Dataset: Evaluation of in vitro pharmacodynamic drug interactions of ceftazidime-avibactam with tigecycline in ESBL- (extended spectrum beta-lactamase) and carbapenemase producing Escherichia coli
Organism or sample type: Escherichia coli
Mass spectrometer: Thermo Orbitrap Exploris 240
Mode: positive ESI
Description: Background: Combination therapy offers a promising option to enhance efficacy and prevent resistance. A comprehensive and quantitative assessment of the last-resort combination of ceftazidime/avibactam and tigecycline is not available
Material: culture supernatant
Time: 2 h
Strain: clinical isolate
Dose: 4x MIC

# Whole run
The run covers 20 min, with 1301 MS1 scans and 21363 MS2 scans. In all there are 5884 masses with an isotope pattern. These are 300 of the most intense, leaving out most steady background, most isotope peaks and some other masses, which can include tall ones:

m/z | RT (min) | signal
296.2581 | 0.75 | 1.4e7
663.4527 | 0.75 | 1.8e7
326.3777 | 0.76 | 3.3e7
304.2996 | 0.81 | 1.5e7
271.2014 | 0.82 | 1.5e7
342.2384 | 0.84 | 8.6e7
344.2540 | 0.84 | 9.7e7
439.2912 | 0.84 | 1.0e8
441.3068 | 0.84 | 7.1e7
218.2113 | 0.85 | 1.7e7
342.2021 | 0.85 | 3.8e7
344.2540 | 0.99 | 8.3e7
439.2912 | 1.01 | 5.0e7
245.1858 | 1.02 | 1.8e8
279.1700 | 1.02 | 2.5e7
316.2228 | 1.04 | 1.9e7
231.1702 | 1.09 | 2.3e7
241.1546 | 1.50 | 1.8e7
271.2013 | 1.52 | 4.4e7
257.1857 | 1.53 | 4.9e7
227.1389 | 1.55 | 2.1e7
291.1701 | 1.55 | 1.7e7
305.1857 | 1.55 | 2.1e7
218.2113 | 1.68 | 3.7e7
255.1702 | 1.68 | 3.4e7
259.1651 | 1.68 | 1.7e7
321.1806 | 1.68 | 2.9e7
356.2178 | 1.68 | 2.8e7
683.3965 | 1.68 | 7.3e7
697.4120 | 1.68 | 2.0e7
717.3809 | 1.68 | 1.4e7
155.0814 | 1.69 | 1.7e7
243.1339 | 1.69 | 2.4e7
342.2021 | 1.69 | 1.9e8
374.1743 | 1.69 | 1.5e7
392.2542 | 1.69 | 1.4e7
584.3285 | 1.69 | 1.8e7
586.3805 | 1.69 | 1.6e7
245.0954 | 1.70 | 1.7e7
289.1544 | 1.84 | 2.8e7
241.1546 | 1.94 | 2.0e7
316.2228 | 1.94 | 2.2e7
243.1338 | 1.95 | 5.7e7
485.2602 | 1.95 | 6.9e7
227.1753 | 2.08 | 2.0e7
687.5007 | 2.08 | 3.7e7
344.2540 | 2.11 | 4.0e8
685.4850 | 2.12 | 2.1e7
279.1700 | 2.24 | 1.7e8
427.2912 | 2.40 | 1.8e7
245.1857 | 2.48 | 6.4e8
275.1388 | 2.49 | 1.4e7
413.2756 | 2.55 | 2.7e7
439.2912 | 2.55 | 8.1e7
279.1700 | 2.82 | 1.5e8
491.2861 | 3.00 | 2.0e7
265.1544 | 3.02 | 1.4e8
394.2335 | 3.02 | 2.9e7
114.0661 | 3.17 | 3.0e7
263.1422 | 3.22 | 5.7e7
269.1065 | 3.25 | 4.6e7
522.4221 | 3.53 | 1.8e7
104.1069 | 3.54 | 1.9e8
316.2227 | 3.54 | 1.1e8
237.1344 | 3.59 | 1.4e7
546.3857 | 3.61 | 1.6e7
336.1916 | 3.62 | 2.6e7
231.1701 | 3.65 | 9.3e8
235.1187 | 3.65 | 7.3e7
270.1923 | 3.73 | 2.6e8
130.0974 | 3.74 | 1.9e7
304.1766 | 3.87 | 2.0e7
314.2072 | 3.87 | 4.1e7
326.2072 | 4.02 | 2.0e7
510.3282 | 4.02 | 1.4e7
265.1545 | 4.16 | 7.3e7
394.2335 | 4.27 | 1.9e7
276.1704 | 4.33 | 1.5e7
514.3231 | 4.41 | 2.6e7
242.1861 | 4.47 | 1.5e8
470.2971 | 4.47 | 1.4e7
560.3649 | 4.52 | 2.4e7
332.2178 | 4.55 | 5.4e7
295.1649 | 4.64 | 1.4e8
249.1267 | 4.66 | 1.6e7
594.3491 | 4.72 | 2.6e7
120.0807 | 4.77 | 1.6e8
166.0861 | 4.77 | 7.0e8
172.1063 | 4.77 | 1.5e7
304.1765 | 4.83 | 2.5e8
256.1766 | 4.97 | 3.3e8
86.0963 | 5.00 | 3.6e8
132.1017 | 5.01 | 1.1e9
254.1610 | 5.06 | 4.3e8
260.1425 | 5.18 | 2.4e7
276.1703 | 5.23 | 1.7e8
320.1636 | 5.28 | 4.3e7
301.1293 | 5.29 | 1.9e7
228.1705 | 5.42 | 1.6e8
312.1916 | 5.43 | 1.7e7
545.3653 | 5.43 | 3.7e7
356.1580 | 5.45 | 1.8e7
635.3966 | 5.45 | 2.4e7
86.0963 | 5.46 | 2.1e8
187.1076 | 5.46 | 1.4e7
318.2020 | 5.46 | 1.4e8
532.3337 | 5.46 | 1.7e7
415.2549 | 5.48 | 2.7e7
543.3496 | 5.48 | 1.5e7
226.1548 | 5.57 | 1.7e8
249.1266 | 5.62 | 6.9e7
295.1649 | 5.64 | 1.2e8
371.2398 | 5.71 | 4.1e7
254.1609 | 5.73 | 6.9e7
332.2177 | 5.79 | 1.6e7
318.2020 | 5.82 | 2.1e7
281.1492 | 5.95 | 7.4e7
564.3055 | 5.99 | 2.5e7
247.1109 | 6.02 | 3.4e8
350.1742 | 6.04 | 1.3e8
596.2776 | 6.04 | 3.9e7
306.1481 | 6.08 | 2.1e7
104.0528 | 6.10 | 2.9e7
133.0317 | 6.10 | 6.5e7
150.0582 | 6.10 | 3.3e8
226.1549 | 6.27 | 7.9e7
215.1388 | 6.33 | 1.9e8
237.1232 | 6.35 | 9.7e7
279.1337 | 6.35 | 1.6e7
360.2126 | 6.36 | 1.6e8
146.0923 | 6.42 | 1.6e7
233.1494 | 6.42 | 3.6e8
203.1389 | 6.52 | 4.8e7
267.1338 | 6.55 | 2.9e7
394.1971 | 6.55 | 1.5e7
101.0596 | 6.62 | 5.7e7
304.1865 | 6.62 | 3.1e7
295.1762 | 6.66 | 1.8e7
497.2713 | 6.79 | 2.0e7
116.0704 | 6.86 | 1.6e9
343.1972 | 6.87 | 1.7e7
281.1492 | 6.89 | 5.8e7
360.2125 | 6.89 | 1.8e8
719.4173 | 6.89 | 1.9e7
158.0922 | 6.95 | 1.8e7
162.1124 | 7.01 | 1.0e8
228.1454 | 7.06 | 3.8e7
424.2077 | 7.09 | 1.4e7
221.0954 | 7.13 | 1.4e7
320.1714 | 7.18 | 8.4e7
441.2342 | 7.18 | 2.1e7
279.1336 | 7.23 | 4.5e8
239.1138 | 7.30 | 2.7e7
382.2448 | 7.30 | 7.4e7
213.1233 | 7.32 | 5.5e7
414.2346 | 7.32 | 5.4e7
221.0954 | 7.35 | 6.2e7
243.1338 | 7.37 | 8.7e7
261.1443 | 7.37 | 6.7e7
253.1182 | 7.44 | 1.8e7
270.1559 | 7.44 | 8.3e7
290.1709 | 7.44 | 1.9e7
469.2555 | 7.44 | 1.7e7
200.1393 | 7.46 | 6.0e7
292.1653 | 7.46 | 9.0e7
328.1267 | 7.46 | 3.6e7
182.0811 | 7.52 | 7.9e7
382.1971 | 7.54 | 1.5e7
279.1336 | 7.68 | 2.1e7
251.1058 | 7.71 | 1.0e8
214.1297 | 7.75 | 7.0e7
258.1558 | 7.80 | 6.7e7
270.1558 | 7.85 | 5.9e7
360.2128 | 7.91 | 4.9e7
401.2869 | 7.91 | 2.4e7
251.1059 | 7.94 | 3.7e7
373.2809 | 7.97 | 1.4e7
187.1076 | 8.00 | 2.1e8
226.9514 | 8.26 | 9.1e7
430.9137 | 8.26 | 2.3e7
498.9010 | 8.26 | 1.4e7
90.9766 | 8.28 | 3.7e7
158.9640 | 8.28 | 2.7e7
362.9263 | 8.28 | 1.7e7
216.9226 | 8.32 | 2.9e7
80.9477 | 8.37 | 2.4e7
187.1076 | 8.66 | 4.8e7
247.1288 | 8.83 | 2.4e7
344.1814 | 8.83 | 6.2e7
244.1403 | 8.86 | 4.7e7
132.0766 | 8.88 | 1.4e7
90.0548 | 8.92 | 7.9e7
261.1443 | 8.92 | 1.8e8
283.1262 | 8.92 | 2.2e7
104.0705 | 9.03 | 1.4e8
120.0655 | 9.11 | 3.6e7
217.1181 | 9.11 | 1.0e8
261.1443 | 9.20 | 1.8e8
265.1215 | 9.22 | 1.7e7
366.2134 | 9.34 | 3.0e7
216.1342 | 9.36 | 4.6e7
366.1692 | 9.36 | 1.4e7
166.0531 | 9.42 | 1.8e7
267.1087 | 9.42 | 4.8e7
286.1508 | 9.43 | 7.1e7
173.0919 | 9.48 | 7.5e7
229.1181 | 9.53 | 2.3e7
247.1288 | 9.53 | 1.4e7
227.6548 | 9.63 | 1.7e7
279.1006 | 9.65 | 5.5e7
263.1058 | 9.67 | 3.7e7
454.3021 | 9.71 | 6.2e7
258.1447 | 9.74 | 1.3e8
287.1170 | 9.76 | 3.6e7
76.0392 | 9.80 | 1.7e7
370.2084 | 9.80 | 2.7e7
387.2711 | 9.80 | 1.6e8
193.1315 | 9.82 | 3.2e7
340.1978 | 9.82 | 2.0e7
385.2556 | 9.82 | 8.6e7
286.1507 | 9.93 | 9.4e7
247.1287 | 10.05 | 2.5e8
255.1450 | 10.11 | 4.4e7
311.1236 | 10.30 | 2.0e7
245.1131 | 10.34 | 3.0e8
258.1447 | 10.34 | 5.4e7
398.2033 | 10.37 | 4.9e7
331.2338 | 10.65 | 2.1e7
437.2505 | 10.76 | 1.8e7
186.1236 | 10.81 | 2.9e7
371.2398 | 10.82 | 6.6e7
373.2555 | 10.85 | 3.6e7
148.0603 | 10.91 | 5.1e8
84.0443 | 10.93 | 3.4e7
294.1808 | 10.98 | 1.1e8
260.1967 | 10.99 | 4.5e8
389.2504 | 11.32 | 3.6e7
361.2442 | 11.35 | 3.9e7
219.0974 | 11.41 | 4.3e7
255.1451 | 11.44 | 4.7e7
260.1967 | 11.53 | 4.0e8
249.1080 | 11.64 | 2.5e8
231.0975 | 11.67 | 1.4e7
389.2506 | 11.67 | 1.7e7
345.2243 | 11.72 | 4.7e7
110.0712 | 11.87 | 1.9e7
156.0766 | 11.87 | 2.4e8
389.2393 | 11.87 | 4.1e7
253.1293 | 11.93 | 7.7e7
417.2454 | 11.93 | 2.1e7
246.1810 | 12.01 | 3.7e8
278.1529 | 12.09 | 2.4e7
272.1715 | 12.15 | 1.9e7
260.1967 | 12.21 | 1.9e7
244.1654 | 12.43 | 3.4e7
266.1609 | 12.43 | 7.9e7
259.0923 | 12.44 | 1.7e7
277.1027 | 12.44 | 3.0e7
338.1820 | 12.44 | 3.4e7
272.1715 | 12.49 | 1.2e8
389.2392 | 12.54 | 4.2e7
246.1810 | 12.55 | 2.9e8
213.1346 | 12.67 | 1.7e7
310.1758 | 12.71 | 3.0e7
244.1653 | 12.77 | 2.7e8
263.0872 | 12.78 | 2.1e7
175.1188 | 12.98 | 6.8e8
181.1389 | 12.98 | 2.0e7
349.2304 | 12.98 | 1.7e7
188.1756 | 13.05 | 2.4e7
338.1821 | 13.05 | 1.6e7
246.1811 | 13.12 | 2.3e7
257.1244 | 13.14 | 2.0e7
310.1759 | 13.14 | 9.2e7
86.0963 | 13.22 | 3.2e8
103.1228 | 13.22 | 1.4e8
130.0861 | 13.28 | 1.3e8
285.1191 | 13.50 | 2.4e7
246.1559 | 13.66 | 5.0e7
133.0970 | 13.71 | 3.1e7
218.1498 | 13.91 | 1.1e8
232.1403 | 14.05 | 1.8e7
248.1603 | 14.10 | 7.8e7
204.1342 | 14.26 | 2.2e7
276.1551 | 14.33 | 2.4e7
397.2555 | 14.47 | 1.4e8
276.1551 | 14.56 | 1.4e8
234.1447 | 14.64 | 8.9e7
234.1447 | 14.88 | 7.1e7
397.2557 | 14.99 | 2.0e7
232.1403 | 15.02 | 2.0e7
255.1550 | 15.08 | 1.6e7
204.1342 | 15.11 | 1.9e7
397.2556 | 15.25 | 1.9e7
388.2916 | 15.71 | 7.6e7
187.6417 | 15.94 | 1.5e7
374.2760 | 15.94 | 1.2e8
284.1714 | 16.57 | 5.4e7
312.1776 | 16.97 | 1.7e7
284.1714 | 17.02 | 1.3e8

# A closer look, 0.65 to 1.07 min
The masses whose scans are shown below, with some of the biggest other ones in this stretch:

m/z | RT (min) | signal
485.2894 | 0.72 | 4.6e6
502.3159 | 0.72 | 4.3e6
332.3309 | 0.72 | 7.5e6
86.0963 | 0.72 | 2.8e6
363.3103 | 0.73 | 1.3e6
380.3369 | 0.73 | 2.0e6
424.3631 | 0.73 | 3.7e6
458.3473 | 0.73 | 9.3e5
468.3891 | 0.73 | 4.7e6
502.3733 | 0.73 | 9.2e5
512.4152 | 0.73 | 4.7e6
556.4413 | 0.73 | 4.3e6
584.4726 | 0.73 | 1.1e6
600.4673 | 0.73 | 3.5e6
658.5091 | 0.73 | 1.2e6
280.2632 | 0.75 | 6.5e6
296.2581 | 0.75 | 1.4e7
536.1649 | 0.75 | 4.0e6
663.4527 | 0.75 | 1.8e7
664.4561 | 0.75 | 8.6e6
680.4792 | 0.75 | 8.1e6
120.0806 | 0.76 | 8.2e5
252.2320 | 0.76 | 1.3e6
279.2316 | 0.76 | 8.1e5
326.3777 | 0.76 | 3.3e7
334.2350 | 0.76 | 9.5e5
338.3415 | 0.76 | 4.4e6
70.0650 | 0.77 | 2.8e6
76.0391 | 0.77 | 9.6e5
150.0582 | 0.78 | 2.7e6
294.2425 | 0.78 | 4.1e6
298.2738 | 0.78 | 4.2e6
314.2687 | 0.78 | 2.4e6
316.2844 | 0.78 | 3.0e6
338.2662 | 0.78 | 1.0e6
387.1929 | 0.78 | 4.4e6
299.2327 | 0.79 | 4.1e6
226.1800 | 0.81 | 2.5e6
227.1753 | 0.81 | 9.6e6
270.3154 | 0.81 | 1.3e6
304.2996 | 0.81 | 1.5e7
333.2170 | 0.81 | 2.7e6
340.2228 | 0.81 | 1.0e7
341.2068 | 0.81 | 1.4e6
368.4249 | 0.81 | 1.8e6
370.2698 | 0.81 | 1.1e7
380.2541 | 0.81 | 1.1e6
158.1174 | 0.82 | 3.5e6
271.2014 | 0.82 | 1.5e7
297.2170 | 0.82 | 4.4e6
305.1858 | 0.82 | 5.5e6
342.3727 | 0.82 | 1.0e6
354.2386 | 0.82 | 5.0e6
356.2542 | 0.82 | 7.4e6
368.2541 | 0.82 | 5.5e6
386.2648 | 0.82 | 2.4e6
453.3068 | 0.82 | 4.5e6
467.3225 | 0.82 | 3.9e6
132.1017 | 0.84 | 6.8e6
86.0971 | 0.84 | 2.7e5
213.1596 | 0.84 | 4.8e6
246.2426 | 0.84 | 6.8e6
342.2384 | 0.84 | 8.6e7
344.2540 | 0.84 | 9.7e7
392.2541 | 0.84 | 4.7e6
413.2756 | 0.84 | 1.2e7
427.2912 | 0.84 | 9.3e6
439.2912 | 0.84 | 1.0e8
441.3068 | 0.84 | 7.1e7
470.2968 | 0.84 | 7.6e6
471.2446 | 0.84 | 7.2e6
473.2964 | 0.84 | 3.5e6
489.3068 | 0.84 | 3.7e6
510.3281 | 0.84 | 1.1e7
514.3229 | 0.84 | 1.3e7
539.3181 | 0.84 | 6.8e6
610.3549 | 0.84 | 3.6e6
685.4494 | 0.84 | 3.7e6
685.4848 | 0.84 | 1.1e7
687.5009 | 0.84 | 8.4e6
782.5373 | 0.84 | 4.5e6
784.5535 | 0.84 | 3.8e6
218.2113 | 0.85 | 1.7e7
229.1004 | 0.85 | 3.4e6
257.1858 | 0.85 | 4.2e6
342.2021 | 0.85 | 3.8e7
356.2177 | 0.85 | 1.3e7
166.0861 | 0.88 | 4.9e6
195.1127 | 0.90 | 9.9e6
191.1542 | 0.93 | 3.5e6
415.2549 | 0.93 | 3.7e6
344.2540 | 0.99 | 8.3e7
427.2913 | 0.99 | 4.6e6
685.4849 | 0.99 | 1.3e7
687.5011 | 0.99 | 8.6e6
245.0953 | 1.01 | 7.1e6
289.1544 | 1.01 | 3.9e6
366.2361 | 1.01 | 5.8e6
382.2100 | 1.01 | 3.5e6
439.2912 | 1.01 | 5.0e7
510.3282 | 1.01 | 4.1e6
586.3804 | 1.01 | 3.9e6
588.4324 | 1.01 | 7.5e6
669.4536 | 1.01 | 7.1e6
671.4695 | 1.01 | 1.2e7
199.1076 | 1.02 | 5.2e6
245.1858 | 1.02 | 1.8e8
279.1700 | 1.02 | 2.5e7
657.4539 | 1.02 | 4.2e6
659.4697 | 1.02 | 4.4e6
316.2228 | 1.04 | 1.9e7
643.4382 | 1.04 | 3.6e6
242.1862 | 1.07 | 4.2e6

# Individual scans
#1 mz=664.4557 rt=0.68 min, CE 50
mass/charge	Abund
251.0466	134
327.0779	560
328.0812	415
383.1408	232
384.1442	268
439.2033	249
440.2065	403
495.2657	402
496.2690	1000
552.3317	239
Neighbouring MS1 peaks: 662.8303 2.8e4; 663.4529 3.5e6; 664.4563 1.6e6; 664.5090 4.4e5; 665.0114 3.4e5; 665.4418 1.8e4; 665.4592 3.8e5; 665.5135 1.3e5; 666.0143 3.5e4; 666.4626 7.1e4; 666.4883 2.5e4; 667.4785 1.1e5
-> Composition C42H64O4P+; not identified further. What was isolated is the M+1 isotope of that ion.

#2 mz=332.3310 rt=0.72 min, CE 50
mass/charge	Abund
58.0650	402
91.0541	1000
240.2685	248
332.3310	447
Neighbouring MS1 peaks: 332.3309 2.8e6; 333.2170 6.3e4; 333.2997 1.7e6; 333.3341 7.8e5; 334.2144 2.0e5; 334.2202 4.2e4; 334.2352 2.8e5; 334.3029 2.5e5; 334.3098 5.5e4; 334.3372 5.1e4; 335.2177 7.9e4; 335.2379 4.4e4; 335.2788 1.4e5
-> [M]+ of C23H42N: Benzyl-dimethyl-tetradecylammonium, CCCCCCCCCCCCCC[N+](C)(C)Cc1ccccc1, or an isomer much like it. Class: Benzene and substituted derivatives.
Annotated peaks: 332.3310: C23H42N+ precursor | 240.2685: C16H34N+ | 91.0541: C7H7+ | 58.0650: C3H8N+

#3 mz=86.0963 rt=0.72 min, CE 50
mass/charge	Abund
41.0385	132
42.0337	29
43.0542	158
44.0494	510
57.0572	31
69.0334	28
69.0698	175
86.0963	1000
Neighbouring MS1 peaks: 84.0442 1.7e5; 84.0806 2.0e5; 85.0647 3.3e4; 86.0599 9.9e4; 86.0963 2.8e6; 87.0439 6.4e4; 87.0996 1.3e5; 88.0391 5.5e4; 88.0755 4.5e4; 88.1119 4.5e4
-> Composition C5H12N+; not identified further. May be an in-source fragment.
Annotated peaks: 86.0963: C5H12N+ precursor | 69.0698: C5H9+ | 44.0494: C2H6N+ | 43.0542: C3H7+ | 42.0337: C2H4N+ | 41.0385: C3H5+

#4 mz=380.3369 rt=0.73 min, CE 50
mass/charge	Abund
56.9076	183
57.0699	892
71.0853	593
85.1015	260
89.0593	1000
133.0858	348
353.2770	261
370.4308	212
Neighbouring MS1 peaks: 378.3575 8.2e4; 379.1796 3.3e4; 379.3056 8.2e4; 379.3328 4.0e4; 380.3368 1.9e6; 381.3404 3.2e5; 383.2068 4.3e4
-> Likely 3,6,9,12-Tetraoxatetracosan-1-ol, CCCCCCCCCCCCOCCOCCOCCOCCO or a close isomer (C20H42O5, [M+NH4]+). Class: Organooxygen compounds.
Annotated peaks: 85.1015: C6H13+ | 71.0853: C5H11+ | 57.0699: C4H9+

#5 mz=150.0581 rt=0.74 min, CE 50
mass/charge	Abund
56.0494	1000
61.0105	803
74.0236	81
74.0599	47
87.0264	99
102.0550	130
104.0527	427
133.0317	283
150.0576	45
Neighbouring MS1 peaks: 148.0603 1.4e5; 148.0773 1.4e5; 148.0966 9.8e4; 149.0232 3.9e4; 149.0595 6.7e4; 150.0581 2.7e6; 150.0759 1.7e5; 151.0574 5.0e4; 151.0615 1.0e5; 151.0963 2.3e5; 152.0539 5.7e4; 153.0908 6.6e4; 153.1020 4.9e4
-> [M+H]+, C5H11NO2S, CSCCC(N)C(=O)O, Methionine [level 2]. Class: Carboxylic acids and derivatives.
Annotated peaks: 150.0576: C5H12NO2S+ precursor | 133.0317: C5H9O2S+ | 104.0527: C4H10NS+ | 102.0550: C4H8NO2+ | 87.0264: C4H7S+ | 74.0599: C3H8NO+ | 74.0236: C2H4NO2+ | 61.0105: C2H5S+ | 56.0494: C3H6N+

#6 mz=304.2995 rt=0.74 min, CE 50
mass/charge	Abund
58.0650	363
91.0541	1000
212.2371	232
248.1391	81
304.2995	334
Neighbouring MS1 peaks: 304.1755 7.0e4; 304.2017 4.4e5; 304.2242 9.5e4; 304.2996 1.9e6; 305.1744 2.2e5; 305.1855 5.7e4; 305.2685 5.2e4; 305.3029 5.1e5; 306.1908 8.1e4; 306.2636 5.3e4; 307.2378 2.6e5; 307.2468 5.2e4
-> Composition C21H38N+; not identified further. Class: Benzene and substituted derivatives.
Annotated peaks: 304.2995: C21H38N+ precursor | 212.2371: C14H30N+ | 91.0541: C7H7+ | 58.0650: C3H8N+

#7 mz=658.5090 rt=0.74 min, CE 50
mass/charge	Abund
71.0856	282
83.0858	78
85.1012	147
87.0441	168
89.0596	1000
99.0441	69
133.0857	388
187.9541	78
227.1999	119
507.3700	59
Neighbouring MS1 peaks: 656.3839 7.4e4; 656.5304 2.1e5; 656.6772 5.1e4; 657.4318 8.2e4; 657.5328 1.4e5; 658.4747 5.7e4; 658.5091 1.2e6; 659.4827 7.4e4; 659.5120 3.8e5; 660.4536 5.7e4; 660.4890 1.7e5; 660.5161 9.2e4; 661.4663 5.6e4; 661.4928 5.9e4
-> [M+NH4]+ of C33H68O11; a weak lead is C13-Alcohol-10-ethoxylate, CCCCCCCCCCCCCOCCOCCOCCOCCOCCOCCOCCOCCOCCOCCO or something close to it. Class: Organooxygen compounds.
Annotated peaks: 227.1999: C14H27O2+ | 133.0857: C6H13O3+ | 99.0441: C5H7O2+ | 89.0596: C4H9O2+ | 87.0441: C4H7O2+ | 85.1012: C6H13+ | 83.0858: C6H11+ | 71.0856: C5H11+

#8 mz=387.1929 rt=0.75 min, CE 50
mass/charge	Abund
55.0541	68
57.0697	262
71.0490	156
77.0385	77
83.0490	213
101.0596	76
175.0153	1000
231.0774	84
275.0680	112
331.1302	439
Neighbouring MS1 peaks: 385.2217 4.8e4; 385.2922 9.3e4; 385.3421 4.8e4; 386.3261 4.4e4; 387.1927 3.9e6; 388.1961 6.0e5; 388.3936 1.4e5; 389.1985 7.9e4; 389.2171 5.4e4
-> Tentative composition C21H27N2O5+.

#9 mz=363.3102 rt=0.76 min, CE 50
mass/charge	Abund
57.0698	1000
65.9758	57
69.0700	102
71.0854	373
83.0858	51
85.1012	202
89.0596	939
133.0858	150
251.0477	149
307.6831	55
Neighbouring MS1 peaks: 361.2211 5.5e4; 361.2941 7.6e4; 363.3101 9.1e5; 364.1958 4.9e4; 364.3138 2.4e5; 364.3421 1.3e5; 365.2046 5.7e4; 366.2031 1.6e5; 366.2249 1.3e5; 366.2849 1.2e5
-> Appears at about the same time as scan 4, and the two masses fit one molecule, C20H42O5, as [M+NH4]+ there and [M+H]+ here. Formula C20H42O5, ion [M+H]+. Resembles 3,6,9,12-Tetraoxatetracosan-1-ol (C(CO)OCCOCCOCCOCCCCCCCCCCCC) but not peak for peak; possibly an isomer. Chain isomers are possible.
Annotated peaks: 85.1012: C6H13+ | 83.0858: C6H11+ | 71.0854: C5H11+ | 69.0700: C5H9+ | 57.0698: C4H9+

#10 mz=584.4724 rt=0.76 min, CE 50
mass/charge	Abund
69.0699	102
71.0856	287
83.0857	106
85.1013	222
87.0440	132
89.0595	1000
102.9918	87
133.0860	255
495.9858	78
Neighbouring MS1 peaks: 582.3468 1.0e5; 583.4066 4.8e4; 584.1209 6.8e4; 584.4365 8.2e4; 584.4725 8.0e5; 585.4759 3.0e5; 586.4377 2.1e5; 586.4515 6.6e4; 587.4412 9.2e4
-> [M+NH4]+ of C30H62O9; a weak lead is CCCCCCCCCCCCCCOCCOCCOCCOCCOCCOCCOCCOCCO or something close to it. Class: Organooxygen compounds.
Annotated peaks: 133.0860: C6H13O3+ | 89.0595: C4H9O2+ | 87.0440: C4H7O2+ | 85.1013: C6H13+ | 83.0857: C6H11+ | 71.0856: C5H11+ | 69.0699: C5H9+

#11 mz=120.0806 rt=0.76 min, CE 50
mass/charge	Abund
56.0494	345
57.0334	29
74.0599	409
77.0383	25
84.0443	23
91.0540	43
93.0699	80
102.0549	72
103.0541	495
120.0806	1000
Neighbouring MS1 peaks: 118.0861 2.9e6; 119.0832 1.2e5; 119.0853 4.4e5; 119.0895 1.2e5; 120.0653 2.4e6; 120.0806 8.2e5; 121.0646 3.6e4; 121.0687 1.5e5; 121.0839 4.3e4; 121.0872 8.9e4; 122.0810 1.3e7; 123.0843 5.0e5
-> Composition C8H10N+; not identified further. May be an in-source fragment.
Annotated peaks: 120.0806: C8H10N+ precursor | 103.0541: C8H7+ | 93.0699: C7H9+ | 91.0540: C7H7+ | 77.0383: C6H5+ | 56.0494: C3H6N+

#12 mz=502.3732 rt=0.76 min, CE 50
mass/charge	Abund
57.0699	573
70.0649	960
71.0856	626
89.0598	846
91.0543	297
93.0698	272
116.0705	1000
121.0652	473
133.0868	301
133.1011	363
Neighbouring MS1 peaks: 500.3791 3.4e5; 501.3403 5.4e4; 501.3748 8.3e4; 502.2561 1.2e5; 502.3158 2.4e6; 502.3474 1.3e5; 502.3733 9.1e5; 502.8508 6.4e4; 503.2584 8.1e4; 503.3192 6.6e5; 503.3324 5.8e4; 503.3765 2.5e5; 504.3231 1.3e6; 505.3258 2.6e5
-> Tentative composition C27H52NO7+. This spectrum alone may not be enough to confirm it. The spectrum may be mixed.
Annotated peaks: 133.1011: C10H13+ | 121.0652: C8H9O+ | 93.0698: C7H9+ | 91.0543: C7H7+ | 71.0856: C5H11+ | 57.0699: C4H9+

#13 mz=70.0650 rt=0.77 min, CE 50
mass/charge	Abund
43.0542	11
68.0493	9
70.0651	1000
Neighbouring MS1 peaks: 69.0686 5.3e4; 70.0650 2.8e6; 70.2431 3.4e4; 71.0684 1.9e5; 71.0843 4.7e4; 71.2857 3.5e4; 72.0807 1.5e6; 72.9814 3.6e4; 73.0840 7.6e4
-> Composition C4H8N+; not identified further. May be an in-source fragment.
Annotated peaks: 70.0651: C4H8N+ precursor | 43.0542: C3H7+

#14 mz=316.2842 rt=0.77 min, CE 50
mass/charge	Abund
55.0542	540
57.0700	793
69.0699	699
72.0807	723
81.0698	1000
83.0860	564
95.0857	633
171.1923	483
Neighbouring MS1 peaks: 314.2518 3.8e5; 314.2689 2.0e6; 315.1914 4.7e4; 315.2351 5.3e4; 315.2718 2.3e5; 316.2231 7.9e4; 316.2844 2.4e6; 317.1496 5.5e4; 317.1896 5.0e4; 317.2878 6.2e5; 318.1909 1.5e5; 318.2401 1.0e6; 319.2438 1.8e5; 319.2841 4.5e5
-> Composition C18H38NO3+; not identified further.
Annotated peaks: 95.0857: C7H11+ | 83.0860: C6H11+ | 81.0698: C6H9+ | 72.0807: C4H10N+ | 69.0699: C5H9+ | 57.0700: C4H9+ | 55.0542: C4H7+

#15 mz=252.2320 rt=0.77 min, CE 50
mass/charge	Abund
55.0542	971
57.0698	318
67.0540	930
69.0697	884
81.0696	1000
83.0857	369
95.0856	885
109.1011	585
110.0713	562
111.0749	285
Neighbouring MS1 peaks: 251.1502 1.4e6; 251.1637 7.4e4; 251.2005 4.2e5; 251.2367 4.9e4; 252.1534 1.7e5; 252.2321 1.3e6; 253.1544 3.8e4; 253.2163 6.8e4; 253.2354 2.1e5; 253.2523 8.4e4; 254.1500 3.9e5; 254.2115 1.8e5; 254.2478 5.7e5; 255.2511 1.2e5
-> Tentatively the lipid FA 16:2 amide (C16H29NO, [M+H]+).
Annotated peaks: 109.1011: C8H13+ | 95.0856: C7H11+ | 83.0857: C6H11+ | 81.0696: C6H9+ | 69.0697: C5H9+ | 67.0540: C5H7+ | 57.0698: C4H9+ | 55.0542: C4H7+

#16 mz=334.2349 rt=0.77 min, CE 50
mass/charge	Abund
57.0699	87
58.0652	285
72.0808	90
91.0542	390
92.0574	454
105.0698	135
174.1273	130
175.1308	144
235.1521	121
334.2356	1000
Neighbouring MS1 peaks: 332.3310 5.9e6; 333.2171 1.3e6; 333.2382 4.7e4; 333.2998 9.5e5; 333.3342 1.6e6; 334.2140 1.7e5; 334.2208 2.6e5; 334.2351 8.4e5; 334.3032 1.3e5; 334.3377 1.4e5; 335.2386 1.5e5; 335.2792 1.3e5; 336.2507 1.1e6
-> Tentative composition C18H33NNaO3+.
Annotated peaks: 334.2356: C18H33NNaO3+ precursor | 174.1273: C12H16N+ | 105.0698: C8H9+ | 91.0542: C7H7+ | 72.0808: C4H10N+ | 58.0652: C3H8N+ | 57.0699: C4H9+

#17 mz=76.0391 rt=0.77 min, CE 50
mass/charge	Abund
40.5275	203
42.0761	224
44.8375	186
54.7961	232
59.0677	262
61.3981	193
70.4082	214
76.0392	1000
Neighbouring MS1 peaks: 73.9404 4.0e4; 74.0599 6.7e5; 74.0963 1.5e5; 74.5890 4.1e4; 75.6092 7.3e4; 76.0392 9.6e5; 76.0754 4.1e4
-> Tentative composition C2H6NO2+. A better scan would help confirm this. Much of the strong signal is not assigned to this ion.

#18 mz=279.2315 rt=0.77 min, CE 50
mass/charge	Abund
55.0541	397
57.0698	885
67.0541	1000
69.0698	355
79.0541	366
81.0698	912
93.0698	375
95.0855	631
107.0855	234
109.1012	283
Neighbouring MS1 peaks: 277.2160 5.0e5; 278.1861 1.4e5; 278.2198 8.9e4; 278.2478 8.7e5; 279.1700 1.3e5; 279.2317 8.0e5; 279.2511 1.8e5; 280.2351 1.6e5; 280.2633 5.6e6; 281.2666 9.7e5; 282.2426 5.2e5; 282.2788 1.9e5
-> The ion is best explained as C18H31O2+.
Annotated peaks: 109.1012: C8H13+ | 107.0855: C8H11+ | 95.0855: C7H11+ | 93.0698: C7H9+ | 81.0698: C6H9+ | 79.0541: C6H7+ | 69.0698: C5H9+ | 67.0541: C5H7+ | 57.0698: C4H9+ | 55.0541: C4H7+

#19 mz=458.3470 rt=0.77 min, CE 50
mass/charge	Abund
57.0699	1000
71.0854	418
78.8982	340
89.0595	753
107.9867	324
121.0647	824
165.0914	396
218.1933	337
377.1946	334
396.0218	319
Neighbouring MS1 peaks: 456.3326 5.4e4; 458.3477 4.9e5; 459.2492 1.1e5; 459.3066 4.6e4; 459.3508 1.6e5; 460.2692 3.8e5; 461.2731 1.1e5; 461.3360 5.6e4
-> Tentative composition C25H48NO6+.
Annotated peaks: 165.0914: C10H13O2+ | 121.0647: C8H9O+ | 71.0854: C5H11+ | 57.0699: C4H9+

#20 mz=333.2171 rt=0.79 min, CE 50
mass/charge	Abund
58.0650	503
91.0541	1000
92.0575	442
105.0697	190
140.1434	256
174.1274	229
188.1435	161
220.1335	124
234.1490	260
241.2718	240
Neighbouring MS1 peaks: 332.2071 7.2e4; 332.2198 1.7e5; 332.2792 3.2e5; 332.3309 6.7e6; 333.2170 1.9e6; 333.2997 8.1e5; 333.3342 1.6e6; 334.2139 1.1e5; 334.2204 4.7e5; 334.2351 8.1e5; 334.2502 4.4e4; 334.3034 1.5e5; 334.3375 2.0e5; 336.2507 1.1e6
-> Tentative composition C19H29N2O3+. The spectrum may be mixed.
Annotated peaks: 234.1490: C14H20NO2+ | 220.1335: C13H18NO2+ | 188.1435: C13H18N+ | 174.1274: C12H16N+ | 140.1434: C9H18N+ | 105.0697: C8H9+ | 91.0541: C7H7+ | 58.0650: C3H8N+

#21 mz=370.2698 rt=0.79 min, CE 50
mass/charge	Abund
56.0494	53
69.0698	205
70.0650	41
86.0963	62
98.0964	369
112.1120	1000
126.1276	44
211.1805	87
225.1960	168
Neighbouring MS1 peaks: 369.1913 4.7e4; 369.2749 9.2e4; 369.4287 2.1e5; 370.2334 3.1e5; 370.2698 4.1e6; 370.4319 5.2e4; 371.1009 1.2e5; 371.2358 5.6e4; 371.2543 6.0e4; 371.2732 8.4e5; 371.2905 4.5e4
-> Ion C19H36N3O4+, likely [M+H]+ of C19H35N3O4; structure open.
Annotated peaks: 225.1960: C13H25N2O+ | 211.1805: C12H23N2O+ | 126.1276: C8H16N+ | 112.1120: C7H14N+ | 98.0964: C6H12N+ | 86.0963: C5H12N+ | 70.0650: C4H8N+ | 69.0698: C5H9+ | 56.0494: C3H6N+

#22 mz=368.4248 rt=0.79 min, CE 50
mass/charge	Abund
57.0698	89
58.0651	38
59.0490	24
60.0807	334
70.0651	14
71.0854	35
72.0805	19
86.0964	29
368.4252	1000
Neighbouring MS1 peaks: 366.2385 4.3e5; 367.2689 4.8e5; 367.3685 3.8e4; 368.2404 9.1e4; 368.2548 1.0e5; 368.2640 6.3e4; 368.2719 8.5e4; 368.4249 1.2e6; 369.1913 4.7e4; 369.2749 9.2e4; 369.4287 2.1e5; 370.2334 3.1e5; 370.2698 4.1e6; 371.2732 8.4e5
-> Composition C25H54N+; not identified further. Class: Organonitrogen compounds.
Annotated peaks: 368.4252: C25H54N+ precursor | 86.0964: C5H12N+ | 72.0805: C4H10N+ | 71.0854: C5H11+ | 60.0807: C3H10N+ | 58.0651: C3H8N+ | 57.0698: C4H9+

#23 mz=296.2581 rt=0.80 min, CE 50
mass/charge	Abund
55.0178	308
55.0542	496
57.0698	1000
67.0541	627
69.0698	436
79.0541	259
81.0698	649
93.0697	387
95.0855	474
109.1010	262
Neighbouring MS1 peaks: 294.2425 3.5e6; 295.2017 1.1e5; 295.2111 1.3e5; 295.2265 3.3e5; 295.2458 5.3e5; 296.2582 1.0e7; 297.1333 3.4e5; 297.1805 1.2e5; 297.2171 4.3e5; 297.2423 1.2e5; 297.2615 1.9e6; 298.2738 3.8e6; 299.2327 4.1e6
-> Composition C18H34NO2+; not identified further.
Annotated peaks: 109.1010: C8H13+ | 95.0855: C7H11+ | 93.0697: C7H9+ | 81.0698: C6H9+ | 79.0541: C6H7+ | 69.0698: C5H9+ | 67.0541: C5H7+ | 57.0698: C4H9+ | 55.0542: C4H7+ | 55.0178: C3H3O+

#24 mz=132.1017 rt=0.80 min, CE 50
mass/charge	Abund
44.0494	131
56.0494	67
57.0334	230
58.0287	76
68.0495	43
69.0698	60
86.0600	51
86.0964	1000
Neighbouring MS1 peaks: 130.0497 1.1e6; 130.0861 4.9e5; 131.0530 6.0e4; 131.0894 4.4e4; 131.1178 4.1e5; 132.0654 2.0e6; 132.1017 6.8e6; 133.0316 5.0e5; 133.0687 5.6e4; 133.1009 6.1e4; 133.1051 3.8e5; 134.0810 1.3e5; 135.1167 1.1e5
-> Level 3: C6H13NO2 | [M+H]+ | Leucine or isomer | CC(C)CC(N)C(=O)O Could also be Norleucine (CCCCC(N)C(=O)O). Compound class: Carboxylic acids and derivatives.
Annotated peaks: 86.0964: C5H12N+ | 69.0698: C5H9+ | 44.0494: C2H6N+

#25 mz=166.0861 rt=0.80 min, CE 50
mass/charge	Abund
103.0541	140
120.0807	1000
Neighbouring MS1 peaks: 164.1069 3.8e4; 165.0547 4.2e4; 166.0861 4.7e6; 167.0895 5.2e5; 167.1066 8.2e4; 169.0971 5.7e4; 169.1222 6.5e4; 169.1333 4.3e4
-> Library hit: Phenylalanine; C9H11NO2; [M+H]+; NC(Cc1ccccc1)C(=O)O. (Organic acids and derivatives > Carboxylic acids and derivatives).
Annotated peaks: 120.0807: C8H10N+ | 103.0541: C8H7+

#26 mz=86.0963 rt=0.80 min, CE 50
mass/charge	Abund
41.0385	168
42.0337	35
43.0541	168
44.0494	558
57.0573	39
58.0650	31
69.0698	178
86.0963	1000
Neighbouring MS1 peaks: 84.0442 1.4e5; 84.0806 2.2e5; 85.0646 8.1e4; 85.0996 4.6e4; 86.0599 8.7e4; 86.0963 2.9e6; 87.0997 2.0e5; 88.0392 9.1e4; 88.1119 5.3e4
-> Composition C5H12N+; not identified further. May be an in-source fragment.
Annotated peaks: 86.0963: C5H12N+ precursor | 69.0698: C5H9+ | 58.0650: C3H8N+ | 44.0494: C2H6N+ | 43.0541: C3H7+ | 42.0337: C2H4N+ | 41.0385: C3H5+

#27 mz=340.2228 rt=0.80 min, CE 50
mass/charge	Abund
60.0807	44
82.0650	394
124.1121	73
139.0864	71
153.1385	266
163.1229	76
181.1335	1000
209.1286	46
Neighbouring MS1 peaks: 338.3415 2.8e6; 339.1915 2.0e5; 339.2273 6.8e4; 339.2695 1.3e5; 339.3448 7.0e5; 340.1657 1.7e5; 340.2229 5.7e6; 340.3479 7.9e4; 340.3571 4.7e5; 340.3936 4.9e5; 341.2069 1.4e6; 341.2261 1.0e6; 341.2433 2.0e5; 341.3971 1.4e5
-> Tentative composition C17H30N3O4+. Class: Carboxylic acids and derivatives.
Annotated peaks: 209.1286: C11H17N2O2+ | 181.1335: C10H17N2O+ | 163.1229: C10H15N2+ | 153.1385: C9H17N2+ | 139.0864: C7H11N2O+ | 124.1121: C8H14N+ | 82.0650: C5H8N+ | 60.0807: C3H10N+

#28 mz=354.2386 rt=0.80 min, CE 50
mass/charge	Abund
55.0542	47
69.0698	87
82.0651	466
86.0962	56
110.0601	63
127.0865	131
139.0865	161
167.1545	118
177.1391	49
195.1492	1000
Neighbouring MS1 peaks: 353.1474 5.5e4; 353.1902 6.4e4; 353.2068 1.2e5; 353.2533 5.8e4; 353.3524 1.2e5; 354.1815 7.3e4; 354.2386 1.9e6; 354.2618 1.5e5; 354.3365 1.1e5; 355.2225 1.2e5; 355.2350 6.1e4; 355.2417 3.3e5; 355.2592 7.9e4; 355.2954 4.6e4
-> Ion C18H32N3O4+, likely [M+H]+ of C18H31N3O4; structure open. Class: Carboxylic acids and derivatives.
Annotated peaks: 195.1492: C11H19N2O+ | 177.1391: C11H17N2+ | 167.1545: C10H19N2+ | 139.0865: C7H11N2O+ | 127.0865: C6H11N2O+ | 110.0601: C6H8NO+ | 86.0962: C5H12N+ | 82.0651: C5H8N+ | 69.0698: C5H9+ | 55.0542: C4H7+

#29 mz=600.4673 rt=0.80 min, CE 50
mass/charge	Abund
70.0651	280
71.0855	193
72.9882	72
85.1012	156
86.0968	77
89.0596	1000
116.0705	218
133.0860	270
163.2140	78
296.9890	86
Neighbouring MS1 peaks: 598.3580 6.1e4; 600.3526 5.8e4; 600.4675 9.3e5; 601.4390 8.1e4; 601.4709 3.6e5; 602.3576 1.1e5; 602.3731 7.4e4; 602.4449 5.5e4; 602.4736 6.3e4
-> Composition C30H66NO10+; not identified further. Class: Organooxygen compounds.
Annotated peaks: 133.0860: C6H13O3+ | 89.0596: C4H9O2+ | 85.1012: C6H13+ | 71.0855: C5H11+

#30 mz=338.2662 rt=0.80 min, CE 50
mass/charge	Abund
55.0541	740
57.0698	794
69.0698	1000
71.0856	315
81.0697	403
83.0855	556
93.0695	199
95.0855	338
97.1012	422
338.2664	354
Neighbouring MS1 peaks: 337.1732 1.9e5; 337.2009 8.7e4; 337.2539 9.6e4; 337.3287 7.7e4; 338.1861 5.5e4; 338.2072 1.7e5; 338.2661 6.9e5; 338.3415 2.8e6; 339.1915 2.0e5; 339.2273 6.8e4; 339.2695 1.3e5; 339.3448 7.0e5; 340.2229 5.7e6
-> Composition C18H37NNaO3+; not identified further. Another ion of the same compound would help confirm this.
Annotated peaks: 338.2664: C18H37NNaO3+ precursor | 97.1012: C7H13+ | 95.0855: C7H11+ | 93.0695: C7H9+ | 83.0855: C6H11+ | 81.0697: C6H9+ | 71.0856: C5H11+ | 69.0698: C5H9+ | 57.0698: C4H9+ | 55.0541: C4H7+

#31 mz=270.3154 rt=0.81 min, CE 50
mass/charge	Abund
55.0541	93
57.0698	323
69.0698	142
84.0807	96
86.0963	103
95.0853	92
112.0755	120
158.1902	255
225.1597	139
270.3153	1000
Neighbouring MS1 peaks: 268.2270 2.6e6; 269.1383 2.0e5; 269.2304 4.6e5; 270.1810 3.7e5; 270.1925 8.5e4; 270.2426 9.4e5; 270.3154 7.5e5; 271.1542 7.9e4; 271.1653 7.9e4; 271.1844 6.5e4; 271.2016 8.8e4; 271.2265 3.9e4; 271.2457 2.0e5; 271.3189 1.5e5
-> Composition C18H40N+; not identified further. Class: Organonitrogen compounds.
Annotated peaks: 270.3153: C18H40N+ precursor | 158.1902: C10H24N+ | 86.0963: C5H12N+ | 69.0698: C5H9+ | 57.0698: C4H9+ | 55.0541: C4H7+

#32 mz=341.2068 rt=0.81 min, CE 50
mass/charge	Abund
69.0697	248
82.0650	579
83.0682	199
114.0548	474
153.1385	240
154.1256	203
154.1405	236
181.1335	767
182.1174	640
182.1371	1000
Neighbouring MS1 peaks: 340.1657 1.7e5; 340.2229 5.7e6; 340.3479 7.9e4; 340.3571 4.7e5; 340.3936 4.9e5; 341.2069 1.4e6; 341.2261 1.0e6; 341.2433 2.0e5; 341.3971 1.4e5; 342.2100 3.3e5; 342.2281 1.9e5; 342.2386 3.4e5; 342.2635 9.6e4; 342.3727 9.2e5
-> Tentative composition C17H29N2O5+. Another ion of the same compound would help confirm this. The spectrum may be mixed.
Annotated peaks: 182.1174: C10H16NO2+ | 181.1335: C10H17N2O+ | 153.1385: C9H17N2+ | 114.0548: C5H8NO2+ | 82.0650: C5H8N+ | 69.0697: C5H9+

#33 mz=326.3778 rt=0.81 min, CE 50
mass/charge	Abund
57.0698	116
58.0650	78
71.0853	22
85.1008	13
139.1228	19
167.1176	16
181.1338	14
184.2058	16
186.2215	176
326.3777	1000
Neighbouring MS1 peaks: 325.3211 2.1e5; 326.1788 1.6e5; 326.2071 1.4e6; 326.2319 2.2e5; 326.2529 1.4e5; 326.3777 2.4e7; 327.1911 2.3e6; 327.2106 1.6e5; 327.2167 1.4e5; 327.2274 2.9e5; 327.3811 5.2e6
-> Composition C22H48N+; not identified further. Class: Organonitrogen compounds.
Annotated peaks: 326.3777: C22H48N+ precursor | 186.2215: C12H28N+ | 184.2058: C12H26N+ | 85.1008: C6H13+ | 71.0853: C5H11+ | 58.0650: C3H8N+ | 57.0698: C4H9+

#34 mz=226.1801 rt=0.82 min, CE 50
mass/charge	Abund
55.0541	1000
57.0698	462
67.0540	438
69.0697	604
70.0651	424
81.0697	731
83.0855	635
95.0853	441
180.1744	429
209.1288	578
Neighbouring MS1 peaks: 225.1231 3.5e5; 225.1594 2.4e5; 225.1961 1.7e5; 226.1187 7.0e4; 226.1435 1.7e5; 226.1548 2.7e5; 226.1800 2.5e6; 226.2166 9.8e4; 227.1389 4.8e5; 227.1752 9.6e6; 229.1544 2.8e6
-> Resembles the [M+H-H2O]+ spectrum of FA 13:1;O2 (m/z 227.1642); the precursor differs by +HN -O. (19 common, 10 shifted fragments) That gives C13H24NO2+. Reads as O replaced by NH (such as acid to amide). The formula is firmer than the structure.
Annotated peaks: 180.1744: C12H22N+ | 95.0853: C7H11+ | 83.0855: C6H11+ | 81.0697: C6H9+ | 70.0651: C4H8N+ | 69.0697: C5H9+ | 67.0540: C5H7+ | 57.0698: C4H9+ | 55.0541: C4H7+

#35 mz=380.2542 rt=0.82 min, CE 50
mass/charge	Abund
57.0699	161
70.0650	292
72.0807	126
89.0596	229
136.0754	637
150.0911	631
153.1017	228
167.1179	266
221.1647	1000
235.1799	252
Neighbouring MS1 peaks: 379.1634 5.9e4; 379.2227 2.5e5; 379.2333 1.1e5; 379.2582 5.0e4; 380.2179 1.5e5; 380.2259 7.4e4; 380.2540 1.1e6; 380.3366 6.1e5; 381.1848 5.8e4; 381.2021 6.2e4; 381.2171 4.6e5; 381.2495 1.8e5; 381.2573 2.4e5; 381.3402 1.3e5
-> Tentative composition C20H34N3O4+.
Annotated peaks: 235.1799: C14H23N2O+ | 221.1647: C13H21N2O+ | 167.1179: C9H15N2O+ | 153.1017: C8H13N2O+ | 150.0911: C9H12NO+ | 136.0754: C8H10NO+ | 72.0807: C4H10N+ | 70.0650: C4H8N+ | 57.0699: C4H9+

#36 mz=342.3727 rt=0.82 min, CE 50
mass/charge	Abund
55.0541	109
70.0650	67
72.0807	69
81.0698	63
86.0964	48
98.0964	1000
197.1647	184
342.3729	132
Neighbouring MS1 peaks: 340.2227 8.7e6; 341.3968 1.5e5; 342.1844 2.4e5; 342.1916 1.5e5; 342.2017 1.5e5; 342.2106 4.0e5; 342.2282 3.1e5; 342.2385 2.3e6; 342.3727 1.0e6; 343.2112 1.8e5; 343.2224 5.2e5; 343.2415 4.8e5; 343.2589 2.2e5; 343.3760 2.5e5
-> Tentative composition C22H48NO+. The spectrum may be mixed.
Annotated peaks: 342.3729: C22H48NO+ precursor | 98.0964: C6H12N+ | 86.0964: C5H12N+ | 81.0698: C6H9+ | 72.0807: C4H10N+ | 70.0650: C4H8N+ | 55.0541: C4H7+

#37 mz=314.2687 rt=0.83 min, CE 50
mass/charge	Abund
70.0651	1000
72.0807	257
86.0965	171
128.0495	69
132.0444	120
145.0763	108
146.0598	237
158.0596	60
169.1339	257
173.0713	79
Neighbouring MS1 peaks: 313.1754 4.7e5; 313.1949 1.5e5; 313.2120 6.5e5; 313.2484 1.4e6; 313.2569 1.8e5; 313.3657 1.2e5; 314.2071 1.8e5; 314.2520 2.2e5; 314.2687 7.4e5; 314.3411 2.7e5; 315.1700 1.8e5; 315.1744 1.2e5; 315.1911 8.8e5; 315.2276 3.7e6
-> Composition C18H36NO3+; not identified further.
Annotated peaks: 86.0965: C5H12N+ | 72.0807: C4H10N+ | 70.0651: C4H8N+

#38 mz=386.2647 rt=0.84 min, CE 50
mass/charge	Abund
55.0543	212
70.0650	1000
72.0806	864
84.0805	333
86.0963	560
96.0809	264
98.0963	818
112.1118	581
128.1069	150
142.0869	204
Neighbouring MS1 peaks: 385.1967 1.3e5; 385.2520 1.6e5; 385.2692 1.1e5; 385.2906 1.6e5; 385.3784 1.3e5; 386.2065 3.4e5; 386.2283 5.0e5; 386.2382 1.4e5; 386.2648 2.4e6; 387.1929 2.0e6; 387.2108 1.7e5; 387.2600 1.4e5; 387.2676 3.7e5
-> Composition C19H36N3O5+; not identified further. Another ion of the same compound would help confirm this.
Annotated peaks: 142.0869: C7H12NO2+ | 128.1069: C7H14NO+ | 112.1118: C7H14N+ | 98.0963: C6H12N+ | 96.0809: C6H10N+ | 86.0963: C5H12N+ | 84.0805: C5H10N+ | 72.0806: C4H10N+ | 70.0650: C4H8N+ | 55.0543: C4H7+

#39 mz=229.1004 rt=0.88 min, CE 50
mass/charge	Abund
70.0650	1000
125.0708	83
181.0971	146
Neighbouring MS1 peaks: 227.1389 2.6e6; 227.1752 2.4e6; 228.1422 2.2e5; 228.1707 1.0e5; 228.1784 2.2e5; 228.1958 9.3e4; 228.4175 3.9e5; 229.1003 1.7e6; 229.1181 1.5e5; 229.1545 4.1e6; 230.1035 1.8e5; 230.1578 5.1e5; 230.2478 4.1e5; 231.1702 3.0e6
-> Ion C10H17N2O2S+, likely [M+H]+ of C10H16N2O2S; structure open. Class: Carboxylic acids and derivatives.
Possible structures for C10H16N2O2S [M+H]+ (probability): cyclo(methionylpropyl), CSCCC1NC(=O)C2CCCN2C1=O (49%) | none of these (51%)
Annotated peaks: 181.0971: C9H13N2O2+ | 125.0708: C6H9N2O+ | 70.0650: C4H8N+

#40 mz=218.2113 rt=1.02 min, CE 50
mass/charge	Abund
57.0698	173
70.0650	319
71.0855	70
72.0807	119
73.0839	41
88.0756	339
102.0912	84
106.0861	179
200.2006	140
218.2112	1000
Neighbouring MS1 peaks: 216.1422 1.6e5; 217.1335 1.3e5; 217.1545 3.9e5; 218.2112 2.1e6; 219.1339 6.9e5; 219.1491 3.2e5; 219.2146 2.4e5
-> Tentatively 2-[2-hydroxyethyl(octyl)amino]ethanol, CCCCCCCCN(CCO)CCO (C12H27NO2, [M+H]+). Class: Organonitrogen compounds.
Possible structures (probability): 2-[2-hydroxyethyl(octyl)amino]ethanol, CCCCCCCCN(CCO)CCO as [M+H]+ (59%) | Dodecanoic acid, CCCCCCCCCCCC(=O)O as [M+NH4]+ (7%) | none of these (34%)
Annotated peaks: 218.2112: C12H28NO2+ precursor | 200.2006: C12H26NO+ | 106.0861: C4H12NO2+ | 102.0912: C5H12NO+ | 88.0756: C4H10NO+ | 72.0807: C4H10N+ | 71.0855: C5H11+ | 70.0650: C4H8N+ | 57.0698: C4H9+

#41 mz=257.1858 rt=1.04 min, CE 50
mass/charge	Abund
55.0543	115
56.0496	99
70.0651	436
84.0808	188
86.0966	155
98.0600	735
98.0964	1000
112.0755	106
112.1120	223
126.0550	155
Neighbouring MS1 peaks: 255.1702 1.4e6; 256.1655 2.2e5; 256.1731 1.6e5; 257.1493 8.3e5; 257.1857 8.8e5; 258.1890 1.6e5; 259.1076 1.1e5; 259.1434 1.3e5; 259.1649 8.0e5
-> Ion C13H25N2O3+, likely [M+H]+ of C13H24N2O3; structure open. Class: Carboxylic acids and derivatives.
Annotated peaks: 126.0550: C6H8NO2+ | 112.1120: C7H14N+ | 112.0755: C6H10NO+ | 98.0964: C6H12N+ | 98.0600: C5H8NO+ | 86.0966: C5H12N+ | 84.0808: C5H10N+ | 70.0651: C4H8N+ | 56.0496: C3H6N+ | 55.0543: C4H7+

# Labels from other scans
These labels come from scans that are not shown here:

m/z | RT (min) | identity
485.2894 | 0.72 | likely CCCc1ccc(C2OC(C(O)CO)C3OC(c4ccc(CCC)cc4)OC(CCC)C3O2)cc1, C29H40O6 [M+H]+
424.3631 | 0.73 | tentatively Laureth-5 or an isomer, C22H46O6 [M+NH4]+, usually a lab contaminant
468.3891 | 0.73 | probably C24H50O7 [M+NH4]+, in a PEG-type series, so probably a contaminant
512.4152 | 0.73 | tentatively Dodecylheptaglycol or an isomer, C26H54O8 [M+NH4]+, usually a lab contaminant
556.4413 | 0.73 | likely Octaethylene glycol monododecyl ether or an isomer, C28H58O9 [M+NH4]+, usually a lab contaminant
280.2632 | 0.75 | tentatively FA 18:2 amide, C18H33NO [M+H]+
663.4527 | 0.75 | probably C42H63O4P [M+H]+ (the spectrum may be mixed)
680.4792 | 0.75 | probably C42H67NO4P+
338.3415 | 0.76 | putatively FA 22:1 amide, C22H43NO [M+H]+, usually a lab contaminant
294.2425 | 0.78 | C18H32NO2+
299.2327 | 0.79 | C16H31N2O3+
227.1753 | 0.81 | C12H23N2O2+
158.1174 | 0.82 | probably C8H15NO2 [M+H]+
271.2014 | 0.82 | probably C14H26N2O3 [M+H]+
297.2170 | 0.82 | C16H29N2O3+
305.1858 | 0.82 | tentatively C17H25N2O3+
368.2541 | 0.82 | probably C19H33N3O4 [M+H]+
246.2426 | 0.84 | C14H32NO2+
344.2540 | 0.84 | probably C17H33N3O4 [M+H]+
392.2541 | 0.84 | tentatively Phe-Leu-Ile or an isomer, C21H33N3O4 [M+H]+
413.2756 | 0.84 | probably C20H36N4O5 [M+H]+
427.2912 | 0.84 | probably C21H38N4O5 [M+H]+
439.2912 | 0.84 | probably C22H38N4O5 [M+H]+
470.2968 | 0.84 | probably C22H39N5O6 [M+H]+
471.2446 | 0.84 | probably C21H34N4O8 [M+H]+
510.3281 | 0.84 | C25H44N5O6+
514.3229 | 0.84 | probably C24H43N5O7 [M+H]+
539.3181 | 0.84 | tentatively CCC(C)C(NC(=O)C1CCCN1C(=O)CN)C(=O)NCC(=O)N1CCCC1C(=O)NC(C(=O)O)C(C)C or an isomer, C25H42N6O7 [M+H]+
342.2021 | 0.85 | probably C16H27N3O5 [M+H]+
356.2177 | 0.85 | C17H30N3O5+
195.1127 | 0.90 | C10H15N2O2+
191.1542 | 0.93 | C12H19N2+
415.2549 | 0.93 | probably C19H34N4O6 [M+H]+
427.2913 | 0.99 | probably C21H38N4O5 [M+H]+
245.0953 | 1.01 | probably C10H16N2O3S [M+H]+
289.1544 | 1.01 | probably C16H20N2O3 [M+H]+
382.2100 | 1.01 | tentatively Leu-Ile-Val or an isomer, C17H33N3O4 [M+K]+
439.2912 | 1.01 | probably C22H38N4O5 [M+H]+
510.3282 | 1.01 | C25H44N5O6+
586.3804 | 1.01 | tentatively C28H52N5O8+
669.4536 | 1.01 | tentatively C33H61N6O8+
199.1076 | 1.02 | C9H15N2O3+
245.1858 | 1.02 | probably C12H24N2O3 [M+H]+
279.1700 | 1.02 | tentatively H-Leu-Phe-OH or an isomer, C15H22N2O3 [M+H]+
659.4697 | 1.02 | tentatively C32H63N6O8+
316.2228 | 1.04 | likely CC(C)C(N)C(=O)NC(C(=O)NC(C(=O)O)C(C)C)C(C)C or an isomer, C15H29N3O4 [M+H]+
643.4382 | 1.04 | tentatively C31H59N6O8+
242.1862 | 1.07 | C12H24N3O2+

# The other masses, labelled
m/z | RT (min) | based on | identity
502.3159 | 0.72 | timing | probably [M+NH4]+ of the molecule that gives 485.2894 (C29H40O6)
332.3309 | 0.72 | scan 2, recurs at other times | Benzyl-dimethyl-tetradecylammonium or an isomer, C23H42N [M]+, usually a lab contaminant (perhaps background, or a peak's tail)
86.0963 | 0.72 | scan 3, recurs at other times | C5H12N+ (perhaps background, or a peak's tail)
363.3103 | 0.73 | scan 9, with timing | probably [M+H]+ of the molecule that gives 380.3369 (likely 3,6,9,12-Tetraoxatetracosan-1-ol or an isomer), usually a lab contaminant
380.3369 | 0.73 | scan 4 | likely 3,6,9,12-Tetraoxatetracosan-1-ol or an isomer, C20H42O5 [M+NH4]+, usually a lab contaminant
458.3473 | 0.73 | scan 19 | tentatively C25H48NO6+
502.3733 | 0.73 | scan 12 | tentatively C27H52NO7+ (the spectrum may be mixed)
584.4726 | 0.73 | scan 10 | tentatively CCCCCCCCCCCCCCOCCOCCOCCOCCOCCOCCOCCOCCO or an isomer, C30H62O9 [M+NH4]+, usually a lab contaminant
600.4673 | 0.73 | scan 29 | C30H66NO10+, in a PEG-type series, so probably a contaminant
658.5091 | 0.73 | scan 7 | tentatively C13-Alcohol-10-ethoxylate or an isomer, C33H68O11 [M+NH4]+, usually a lab contaminant
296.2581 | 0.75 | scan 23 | C18H34NO2+
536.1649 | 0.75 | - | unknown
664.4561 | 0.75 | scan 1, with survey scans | probably an isotope peak of 663.4527
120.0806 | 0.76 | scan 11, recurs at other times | C8H10N+ (perhaps background, or a peak's tail)
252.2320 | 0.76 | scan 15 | tentatively FA 16:2 amide, C16H29NO [M+H]+
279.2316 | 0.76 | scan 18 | C18H31O2+
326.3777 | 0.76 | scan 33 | C22H48N+
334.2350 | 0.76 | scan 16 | tentatively C18H33NNaO3+
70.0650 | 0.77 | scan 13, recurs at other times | C4H8N+ (perhaps background, or a peak's tail)
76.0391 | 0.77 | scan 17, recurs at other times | tentatively C2H6NO2+ (the spectrum may be mixed) (perhaps background, or a peak's tail)
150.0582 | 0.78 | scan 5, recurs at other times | putatively Methionine, C5H11NO2S [M+H]+ (perhaps background, or a peak's tail)
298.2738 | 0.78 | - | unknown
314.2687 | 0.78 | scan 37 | C18H36NO3+
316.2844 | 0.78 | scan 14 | C18H38NO3+
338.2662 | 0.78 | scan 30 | probably C18H37NNaO3+
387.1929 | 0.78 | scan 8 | tentatively C21H27N2O5+
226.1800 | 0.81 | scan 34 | C13H24NO2+
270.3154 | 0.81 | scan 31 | C18H40N+
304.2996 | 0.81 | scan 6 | C21H38N+
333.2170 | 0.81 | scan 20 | tentatively C19H29N2O3+ (the spectrum may be mixed)
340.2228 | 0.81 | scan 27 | tentatively C17H30N3O4+
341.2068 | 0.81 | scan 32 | tentatively C17H29N2O5+ (the spectrum may be mixed)
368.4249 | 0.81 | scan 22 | C25H54N+
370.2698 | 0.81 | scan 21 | probably C19H35N3O4 [M+H]+
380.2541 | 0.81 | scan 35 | tentatively C20H34N3O4+
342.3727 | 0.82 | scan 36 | tentatively C22H48NO+ (the spectrum may be mixed)
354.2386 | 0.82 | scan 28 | probably C18H31N3O4 [M+H]+
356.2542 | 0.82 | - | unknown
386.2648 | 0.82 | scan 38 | probably C19H36N3O5+
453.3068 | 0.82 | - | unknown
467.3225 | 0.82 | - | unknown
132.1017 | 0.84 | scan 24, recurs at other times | tentatively Leucine or an isomer, C6H13NO2 [M+H]+ (perhaps background, or a peak's tail)
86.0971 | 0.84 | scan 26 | C5H12N+
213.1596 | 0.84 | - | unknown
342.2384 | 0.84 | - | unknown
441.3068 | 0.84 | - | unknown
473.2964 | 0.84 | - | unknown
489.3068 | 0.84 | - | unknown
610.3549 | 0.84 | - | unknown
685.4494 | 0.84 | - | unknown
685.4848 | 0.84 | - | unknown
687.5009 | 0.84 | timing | probably [2M+H]+ of the molecule that gives 344.2540 (C17H33N3O4)
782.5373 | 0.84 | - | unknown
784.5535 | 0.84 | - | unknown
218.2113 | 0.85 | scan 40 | tentatively 2-[2-hydroxyethyl(octyl)amino]ethanol, C12H27NO2 [M+H]+, usually a lab contaminant
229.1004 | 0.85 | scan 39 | probably C10H16N2O2S [M+H]+
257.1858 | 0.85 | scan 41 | probably C13H24N2O3 [M+H]+
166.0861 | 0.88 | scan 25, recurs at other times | putatively Phenylalanine, C9H11NO2 [M+H]+ (perhaps background, or a peak's tail)
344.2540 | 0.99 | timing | probably [M+H]+ of the molecule that gives 382.2100 (tentatively Leu-Ile-Val or an isomer)
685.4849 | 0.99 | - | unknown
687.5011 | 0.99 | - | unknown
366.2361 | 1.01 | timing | probably [M+Na]+ of the molecule that gives 382.2100 (tentatively Leu-Ile-Val or an isomer)
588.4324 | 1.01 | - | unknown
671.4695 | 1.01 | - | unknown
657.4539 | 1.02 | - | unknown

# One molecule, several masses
- At 0.72 min, 2 masses probably come from one molecule, likely CCCc1ccc(C2OC(C(O)CO)C3OC(c4ccc(CCC)cc4)OC(CCC)C3O2)cc1 (C29H40O6): 485.2894 [M+H]+ and 502.3159 [M+NH4]+.
- At 0.73 min, 2 masses probably come from one molecule, likely 3,6,9,12-Tetraoxatetracosan-1-ol or an isomer (C20H42O5), usually a lab contaminant: 380.3369 [M+NH4]+ and 363.3103 [M+H]+.
- At 0.84 min, 2 masses probably come from one molecule, C17H33N3O4: 344.2540 [M+H]+ and 687.5009 [2M+H]+.
- At 1.01 min, 3 masses probably come from one molecule, tentatively Leu-Ile-Val or an isomer (C17H33N3O4): 382.2100 [M+K]+, 344.2540 [M+H]+ and 366.2361 [M+Na]+.